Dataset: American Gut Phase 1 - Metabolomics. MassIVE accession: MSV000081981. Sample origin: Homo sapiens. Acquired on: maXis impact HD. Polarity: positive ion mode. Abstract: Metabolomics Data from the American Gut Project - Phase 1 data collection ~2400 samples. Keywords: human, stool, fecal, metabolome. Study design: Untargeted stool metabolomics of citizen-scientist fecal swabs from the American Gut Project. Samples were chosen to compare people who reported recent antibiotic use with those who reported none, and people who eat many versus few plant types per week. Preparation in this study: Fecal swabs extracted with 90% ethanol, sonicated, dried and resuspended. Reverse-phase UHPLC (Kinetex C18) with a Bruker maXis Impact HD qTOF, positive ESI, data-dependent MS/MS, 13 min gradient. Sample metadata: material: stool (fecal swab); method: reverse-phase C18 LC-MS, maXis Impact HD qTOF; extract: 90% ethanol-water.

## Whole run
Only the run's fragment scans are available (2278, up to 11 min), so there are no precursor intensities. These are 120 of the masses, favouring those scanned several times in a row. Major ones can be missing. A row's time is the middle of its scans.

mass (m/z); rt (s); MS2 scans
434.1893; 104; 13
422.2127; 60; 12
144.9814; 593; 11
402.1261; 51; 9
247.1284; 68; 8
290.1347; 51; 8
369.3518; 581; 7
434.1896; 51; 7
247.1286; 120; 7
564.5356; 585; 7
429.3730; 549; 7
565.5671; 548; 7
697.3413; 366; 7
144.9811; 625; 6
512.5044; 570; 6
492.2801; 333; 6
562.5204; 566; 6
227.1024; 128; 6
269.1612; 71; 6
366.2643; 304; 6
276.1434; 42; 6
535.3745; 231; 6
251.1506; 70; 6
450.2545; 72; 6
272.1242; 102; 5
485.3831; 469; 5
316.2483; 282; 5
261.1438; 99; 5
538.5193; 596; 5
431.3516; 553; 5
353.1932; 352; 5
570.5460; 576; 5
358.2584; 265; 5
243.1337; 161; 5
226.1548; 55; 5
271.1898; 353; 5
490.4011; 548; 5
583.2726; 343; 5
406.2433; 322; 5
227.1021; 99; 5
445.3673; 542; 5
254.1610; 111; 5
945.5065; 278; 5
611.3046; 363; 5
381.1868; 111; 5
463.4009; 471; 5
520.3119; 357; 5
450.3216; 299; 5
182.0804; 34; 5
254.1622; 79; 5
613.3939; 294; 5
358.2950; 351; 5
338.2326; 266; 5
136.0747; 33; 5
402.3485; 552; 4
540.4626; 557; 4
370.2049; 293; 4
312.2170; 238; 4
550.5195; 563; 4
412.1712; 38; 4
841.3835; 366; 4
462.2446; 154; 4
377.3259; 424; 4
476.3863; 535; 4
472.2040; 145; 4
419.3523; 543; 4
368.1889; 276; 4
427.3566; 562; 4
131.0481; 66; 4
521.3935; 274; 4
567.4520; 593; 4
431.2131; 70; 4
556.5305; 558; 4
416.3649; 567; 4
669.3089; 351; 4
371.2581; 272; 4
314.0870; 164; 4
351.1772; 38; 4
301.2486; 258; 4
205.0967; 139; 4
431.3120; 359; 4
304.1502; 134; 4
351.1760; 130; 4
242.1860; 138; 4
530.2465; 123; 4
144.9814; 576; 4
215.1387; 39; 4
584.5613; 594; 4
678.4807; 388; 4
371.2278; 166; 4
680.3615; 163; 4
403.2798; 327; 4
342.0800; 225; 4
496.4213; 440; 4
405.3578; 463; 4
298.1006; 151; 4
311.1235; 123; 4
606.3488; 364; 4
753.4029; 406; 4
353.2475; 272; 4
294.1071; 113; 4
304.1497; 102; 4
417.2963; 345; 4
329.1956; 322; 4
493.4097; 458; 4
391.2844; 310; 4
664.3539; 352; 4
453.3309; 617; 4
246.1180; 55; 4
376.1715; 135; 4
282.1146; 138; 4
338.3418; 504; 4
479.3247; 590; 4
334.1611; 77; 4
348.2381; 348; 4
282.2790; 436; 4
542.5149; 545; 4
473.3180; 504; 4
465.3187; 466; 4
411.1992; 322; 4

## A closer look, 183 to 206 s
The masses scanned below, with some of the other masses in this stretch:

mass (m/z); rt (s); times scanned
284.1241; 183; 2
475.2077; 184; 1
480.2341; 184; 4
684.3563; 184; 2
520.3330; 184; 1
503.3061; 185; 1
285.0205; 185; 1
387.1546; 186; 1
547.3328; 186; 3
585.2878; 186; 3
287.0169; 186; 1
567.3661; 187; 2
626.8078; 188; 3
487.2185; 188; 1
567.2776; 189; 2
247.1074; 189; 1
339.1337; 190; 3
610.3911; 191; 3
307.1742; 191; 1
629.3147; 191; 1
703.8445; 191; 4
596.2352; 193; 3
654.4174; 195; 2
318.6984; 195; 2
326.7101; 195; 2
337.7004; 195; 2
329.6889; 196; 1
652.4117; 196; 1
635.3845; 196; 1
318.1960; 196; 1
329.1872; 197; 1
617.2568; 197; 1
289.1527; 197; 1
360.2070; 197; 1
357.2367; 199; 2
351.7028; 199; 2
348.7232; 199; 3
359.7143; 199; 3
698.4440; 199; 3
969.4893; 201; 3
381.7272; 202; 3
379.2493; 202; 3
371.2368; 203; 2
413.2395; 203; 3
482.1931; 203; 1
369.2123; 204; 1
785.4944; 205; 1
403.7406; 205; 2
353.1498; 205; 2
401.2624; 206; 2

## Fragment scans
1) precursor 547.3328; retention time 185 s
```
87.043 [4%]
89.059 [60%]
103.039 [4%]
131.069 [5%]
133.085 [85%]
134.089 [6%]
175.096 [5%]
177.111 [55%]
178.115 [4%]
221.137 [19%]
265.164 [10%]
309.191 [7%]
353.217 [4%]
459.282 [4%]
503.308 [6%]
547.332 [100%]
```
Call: Ion formula C24H51O13+; adduct and structure open. Class: Organooxygen compounds.
Peak assignments: 547.332: precursor | 353.217: C16H33O8+ (loss of C8H18O5) | 265.164: C12H25O6+ | 221.137: C10H21O5+ | 177.111: C8H17O4+ | 175.096: C8H15O4+ | 133.085: C6H13O3+ | 131.069: C6H11O3+ | 103.039: C4H7O3+ | 89.059: C4H9O2+ | 87.043: C4H7O2+

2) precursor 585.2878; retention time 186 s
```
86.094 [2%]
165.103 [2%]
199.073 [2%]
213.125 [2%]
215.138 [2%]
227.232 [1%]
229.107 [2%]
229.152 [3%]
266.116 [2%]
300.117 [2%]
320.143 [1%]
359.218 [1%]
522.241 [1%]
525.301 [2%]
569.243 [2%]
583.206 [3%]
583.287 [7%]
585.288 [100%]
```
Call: No confident formula. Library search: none.

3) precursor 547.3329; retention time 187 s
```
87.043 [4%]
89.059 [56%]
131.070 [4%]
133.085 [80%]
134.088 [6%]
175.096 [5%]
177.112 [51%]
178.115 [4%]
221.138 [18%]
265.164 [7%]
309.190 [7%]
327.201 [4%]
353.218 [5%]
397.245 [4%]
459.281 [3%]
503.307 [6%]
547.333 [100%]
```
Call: Ion formula C24H51O13+; adduct and structure open. Class: Organooxygen compounds.
Peak assignments: 547.333: precursor | 327.201: C14H31O8+ | 309.190: C14H29O7+ | 265.164: C12H25O6+ | 221.138: C10H21O5+ | 177.112: C8H17O4+ | 175.096: C8H15O4+ | 133.085: C6H13O3+ | 131.070: C6H11O3+ | 89.059: C4H9O2+

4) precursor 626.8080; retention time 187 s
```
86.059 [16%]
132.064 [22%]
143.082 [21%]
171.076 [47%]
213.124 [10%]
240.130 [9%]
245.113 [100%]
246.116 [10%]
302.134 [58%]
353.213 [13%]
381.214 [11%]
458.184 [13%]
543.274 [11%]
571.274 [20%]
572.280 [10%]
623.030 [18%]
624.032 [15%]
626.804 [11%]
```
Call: Low-mass fragments fit 132.064 C5H10NO3+, 86.059 C4H8NO+. No confident formula. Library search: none.

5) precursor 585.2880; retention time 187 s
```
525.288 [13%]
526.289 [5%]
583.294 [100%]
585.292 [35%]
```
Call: Tentative composition C24H50KO13+. This ion alone may not settle the call. Much of the strong signal is not assigned to this ion.

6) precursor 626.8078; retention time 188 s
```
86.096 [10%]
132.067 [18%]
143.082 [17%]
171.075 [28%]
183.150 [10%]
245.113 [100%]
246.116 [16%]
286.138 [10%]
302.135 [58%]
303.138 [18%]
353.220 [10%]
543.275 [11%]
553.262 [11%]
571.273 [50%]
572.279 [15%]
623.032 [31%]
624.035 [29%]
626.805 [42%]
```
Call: Low-mass fragments fit 171.075 C7H11N2O3+, 86.096 C5H12N+. No confident formula. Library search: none.

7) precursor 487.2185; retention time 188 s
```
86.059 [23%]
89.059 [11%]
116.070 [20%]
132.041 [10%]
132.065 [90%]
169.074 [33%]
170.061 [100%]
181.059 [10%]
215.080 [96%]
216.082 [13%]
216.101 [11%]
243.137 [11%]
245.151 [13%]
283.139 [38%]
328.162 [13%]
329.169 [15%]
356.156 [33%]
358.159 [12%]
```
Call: Low-mass fragments fit 132.065 C5H10NO3+, 116.070 C5H10NO2+, 89.059 C4H9O2+, 86.059 C4H8NO+. No confident formula. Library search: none.

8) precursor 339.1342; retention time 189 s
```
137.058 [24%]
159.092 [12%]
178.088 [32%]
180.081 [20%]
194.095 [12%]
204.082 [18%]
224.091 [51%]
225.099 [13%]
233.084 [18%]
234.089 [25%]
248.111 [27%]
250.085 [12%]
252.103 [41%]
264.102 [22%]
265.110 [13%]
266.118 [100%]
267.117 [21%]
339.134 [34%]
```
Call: Ion formula C19H19N2O4+; adduct and structure open. A better scan would help confirm this.

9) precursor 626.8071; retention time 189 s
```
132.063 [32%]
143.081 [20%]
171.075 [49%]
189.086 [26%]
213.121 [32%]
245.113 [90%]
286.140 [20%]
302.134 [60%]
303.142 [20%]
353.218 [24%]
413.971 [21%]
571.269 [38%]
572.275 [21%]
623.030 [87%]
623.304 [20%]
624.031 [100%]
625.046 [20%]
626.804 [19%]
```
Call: Low-mass fragments fit 171.075 C7H11N2O3+. No confident formula. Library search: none.

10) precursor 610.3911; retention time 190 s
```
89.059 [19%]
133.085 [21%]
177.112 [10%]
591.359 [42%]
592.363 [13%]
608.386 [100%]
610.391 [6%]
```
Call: [M+NH4]+ of C26H54O14; a weak lead is HO-PEG13-OH, OCCOCCOCCOCCOCCOCCOCCOCCOCCOCCOCCOCCOCCO or something close to it. What was isolated is the M+2 isotope of that ion.

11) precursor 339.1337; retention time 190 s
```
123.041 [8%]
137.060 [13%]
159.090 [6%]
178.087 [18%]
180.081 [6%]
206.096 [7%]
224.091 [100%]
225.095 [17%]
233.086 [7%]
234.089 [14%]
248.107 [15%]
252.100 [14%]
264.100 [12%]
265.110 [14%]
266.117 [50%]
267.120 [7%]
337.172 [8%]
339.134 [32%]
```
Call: [M+H]+ of C19H18N2O4; a weak lead is COc1cc(C2NC(C(=O)O)Cc3c2[nH]c2ccccc32)ccc1O or something close to it. Class: Harmala alkaloids.
Structure candidates for C19H18N2O4 [M+H]+, most likely first: COc1cc(C2NC(C(=O)O)Cc3c2[nH]c2ccccc32)ccc1O: 27% | COc1ccc(C2NC(C(=O)O)Cc3c2[nH]c2ccccc32)cc1O: 15% | none of these: 58%
Peak assignments: 339.134: precursor | 266.117: C17H16NO2+ (loss of C2H3NO2) | 265.110: C17H15NO2+• | 264.100: C17H14NO2+ (loss of C2H5NO2) | 252.100: C16H14NO2+ (loss of C3H5NO2) | 248.107: C17H14NO+ (loss of C2H5NO3) | 234.089: C16H12NO+ (loss of C3H7NO3) | 224.091: C11H14NO4+ (loss of C8H5N) | 206.096: C15H12N+ (loss of C4H7NO4) | 159.090: C10H11N2+ (loss of C9H8O4)

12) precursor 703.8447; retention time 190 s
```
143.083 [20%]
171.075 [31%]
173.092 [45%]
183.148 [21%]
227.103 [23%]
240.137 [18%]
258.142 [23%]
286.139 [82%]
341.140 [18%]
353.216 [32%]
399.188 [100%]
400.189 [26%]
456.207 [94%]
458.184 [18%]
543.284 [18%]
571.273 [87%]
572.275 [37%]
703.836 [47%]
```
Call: Low-mass fragments fit 171.075 C7H11N2O3+. No confident formula. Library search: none.

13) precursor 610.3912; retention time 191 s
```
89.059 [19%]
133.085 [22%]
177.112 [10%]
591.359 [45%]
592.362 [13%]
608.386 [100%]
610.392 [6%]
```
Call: Tentatively HO-PEG13-OH, OCCOCCOCCOCCOCCOCCOCCOCCOCCOCCOCCOCCOCCO (C26H54O14, [M+NH4]+). What was isolated is the M+2 isotope of that ion.

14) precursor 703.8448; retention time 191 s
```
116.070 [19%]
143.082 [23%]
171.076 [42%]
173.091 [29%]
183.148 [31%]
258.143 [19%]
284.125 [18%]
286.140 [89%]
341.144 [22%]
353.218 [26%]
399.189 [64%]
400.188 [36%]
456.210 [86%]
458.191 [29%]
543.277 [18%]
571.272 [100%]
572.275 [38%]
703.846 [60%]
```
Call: Low-mass fragments fit 173.091 C7H13N2O3+, 116.070 C5H10NO2+. No confident formula. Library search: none.

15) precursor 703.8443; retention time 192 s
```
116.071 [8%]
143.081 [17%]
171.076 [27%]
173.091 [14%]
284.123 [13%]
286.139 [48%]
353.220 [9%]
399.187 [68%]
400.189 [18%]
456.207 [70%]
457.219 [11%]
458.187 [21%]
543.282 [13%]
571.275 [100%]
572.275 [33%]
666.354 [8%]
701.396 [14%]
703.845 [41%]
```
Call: Low-mass fragments fit 173.091 C7H13N2O3+, 171.076 C7H11N2O3+, 116.071 C5H10NO2+. No confident formula. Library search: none.

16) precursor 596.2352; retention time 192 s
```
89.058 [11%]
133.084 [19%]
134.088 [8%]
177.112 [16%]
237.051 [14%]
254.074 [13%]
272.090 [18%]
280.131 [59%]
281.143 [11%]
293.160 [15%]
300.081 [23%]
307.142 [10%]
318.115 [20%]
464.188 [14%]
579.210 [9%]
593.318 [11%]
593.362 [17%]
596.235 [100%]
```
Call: No confident formula. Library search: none.

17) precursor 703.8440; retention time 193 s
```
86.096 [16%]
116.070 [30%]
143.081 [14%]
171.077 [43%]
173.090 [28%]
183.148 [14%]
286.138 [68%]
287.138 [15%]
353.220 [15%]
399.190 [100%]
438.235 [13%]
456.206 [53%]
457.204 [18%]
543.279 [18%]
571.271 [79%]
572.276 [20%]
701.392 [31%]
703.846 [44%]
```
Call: Low-mass fragments fit 143.081 C6H11N2O2+, 116.070 C5H10NO2+, 86.096 C5H12N+. Commonly read as 86.096 (leucine or isoleucine immonium), though other structures fit. No confident formula. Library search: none.

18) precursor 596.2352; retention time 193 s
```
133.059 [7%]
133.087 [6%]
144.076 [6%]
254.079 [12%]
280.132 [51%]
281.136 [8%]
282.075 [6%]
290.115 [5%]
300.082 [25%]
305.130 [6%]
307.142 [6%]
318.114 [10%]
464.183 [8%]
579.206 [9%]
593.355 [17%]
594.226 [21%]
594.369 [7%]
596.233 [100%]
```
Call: Precursor loses NH3 to 579.206. Low-mass fragments fit 144.076 C5H10N3O2+. No confident formula. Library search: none.

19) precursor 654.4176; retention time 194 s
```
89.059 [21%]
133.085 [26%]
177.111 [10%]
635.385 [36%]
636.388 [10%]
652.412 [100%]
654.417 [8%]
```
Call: [M+NH4]+ of C28H58O15, probably HO-PEG14-OH, OCCOCCOCCOCCOCCOCCOCCOCCOCCOCCOCCOCCOCCOCCO. What was isolated is the M+2 isotope of that ion.

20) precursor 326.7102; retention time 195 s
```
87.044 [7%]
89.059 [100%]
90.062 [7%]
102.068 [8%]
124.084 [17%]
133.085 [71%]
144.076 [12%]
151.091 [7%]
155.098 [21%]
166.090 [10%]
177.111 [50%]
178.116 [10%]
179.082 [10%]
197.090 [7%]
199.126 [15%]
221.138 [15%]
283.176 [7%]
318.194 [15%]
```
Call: Low-mass fragments fit 89.059 C4H9O2+, 87.044 C4H7O2+. Commonly read as 89.059 (polyethylene glycol unit), though other structures fit. No confident formula. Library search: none.

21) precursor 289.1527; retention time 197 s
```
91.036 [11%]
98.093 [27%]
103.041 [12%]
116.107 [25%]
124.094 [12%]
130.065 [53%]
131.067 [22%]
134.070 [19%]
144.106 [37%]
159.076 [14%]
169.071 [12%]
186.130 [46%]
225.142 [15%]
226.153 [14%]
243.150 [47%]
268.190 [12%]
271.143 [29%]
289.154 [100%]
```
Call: Low-mass fragments fit 130.065 C9H8N+, 116.107 C6H14NO+. Commonly read as 130.065 (indole methylene), though other structures fit. No confident formula. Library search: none.

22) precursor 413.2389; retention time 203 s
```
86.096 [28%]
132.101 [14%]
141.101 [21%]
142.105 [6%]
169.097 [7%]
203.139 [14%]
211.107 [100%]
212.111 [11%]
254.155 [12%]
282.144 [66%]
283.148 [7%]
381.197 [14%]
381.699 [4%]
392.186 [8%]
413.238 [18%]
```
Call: Tentative composition C19H33N4O6+.
Peak assignments: 413.238: precursor | 282.144: C13H20N3O4+ (loss of C6H13NO2) | 211.107: C10H15N2O3+ | 169.097: C8H13N2O2+ | 141.101: C7H13N2O+ | 132.101: C6H14NO2+ | 86.096: C5H12N+

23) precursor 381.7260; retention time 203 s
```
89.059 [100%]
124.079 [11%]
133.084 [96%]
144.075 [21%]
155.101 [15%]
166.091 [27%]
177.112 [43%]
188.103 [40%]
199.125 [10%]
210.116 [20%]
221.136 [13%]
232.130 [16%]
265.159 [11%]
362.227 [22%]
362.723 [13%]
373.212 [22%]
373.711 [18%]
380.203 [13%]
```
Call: Low-mass fragments fit 89.059 C4H9O2+. Commonly read as 89.059 (polyethylene glycol unit), though other structures fit. No confident formula. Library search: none.

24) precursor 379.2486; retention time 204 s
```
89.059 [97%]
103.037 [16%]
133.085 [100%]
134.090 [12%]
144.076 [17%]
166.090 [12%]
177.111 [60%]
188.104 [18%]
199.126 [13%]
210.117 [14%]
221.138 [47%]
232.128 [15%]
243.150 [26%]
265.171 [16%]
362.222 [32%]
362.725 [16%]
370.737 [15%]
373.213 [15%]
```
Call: Tentative composition C22H35O5+. A better scan would help confirm this.

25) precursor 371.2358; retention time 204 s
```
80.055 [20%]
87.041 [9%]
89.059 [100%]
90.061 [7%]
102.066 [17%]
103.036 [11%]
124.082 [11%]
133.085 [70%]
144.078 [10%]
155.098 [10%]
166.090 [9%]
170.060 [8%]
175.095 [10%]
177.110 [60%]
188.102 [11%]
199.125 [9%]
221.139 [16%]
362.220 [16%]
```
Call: Low-mass fragments fit 89.059 C4H9O2+. Commonly read as 89.059 (polyethylene glycol unit), though other structures fit. No confident formula. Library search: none.

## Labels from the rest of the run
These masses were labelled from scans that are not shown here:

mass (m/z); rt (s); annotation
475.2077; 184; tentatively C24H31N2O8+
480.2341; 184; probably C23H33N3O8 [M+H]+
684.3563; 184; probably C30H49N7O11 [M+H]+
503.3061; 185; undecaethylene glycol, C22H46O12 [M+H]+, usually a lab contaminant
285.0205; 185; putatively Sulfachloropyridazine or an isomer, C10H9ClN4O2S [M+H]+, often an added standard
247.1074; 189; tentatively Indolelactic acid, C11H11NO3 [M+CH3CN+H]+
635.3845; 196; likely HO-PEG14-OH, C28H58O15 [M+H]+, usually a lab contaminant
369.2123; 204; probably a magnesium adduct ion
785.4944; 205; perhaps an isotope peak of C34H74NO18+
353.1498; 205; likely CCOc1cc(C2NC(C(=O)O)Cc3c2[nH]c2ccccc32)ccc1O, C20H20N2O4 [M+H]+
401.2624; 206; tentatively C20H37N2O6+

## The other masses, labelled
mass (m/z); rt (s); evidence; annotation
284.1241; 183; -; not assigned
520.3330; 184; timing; probably [M+NH4]+ of the molecule that gives 503.3061 (undecaethylene glycol), usually a lab contaminant
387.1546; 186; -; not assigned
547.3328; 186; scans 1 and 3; C24H51O13+
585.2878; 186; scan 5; tentatively C24H50KO13+ (the spectrum may be mixed)
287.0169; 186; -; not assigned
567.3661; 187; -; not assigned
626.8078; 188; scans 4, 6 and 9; not assigned
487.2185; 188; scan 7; not assigned
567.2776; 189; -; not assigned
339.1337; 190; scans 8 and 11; tentatively COc1cc(C2NC(C(=O)O)Cc3c2[nH]c2ccccc32)ccc1O or an isomer, C19H18N2O4 [M+H]+
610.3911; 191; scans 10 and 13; perhaps an isotope peak of C26H58NO14+
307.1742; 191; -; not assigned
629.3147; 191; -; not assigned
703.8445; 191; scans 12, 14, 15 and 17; not assigned
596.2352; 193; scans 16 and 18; not assigned
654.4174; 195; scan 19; perhaps an isotope peak of C28H62NO15+
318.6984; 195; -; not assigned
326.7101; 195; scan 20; not assigned
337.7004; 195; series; likely a PEG-type polymer or detergent, in a series with steps of C2H4O
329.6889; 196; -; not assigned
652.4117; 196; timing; probably [M+NH4]+ of the molecule that gives 635.3845 (likely HO-PEG14-OH), usually a lab contaminant
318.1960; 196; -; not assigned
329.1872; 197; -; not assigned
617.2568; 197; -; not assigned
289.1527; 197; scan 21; not assigned
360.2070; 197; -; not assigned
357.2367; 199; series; likely a PEG-type polymer or detergent, in a series with steps of C2H4O
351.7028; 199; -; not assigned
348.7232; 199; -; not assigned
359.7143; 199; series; likely a PEG-type polymer or detergent, in a series with steps of C2H4O
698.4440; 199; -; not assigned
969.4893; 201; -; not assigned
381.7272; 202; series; likely a PEG-type polymer or detergent, in a series with steps of C2H4O
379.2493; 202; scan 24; tentatively C22H35O5+, in a PEG-type series, so probably a contaminant
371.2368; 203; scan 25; not assigned
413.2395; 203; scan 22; tentatively C19H33N4O6+
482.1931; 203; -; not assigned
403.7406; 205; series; likely a PEG-type polymer or detergent, in a series with steps of C2H4O

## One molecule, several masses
- At 185 s, 2 masses probably come from one molecule, undecaethylene glycol (C22H46O12), usually a lab contaminant: 503.3061 [M+H]+ and 520.3330 [M+NH4]+.
- At 196 s, 2 masses probably come from one molecule, likely HO-PEG14-OH (C28H58O15), usually a lab contaminant: 635.3845 [M+H]+ and 652.4117 [M+NH4]+.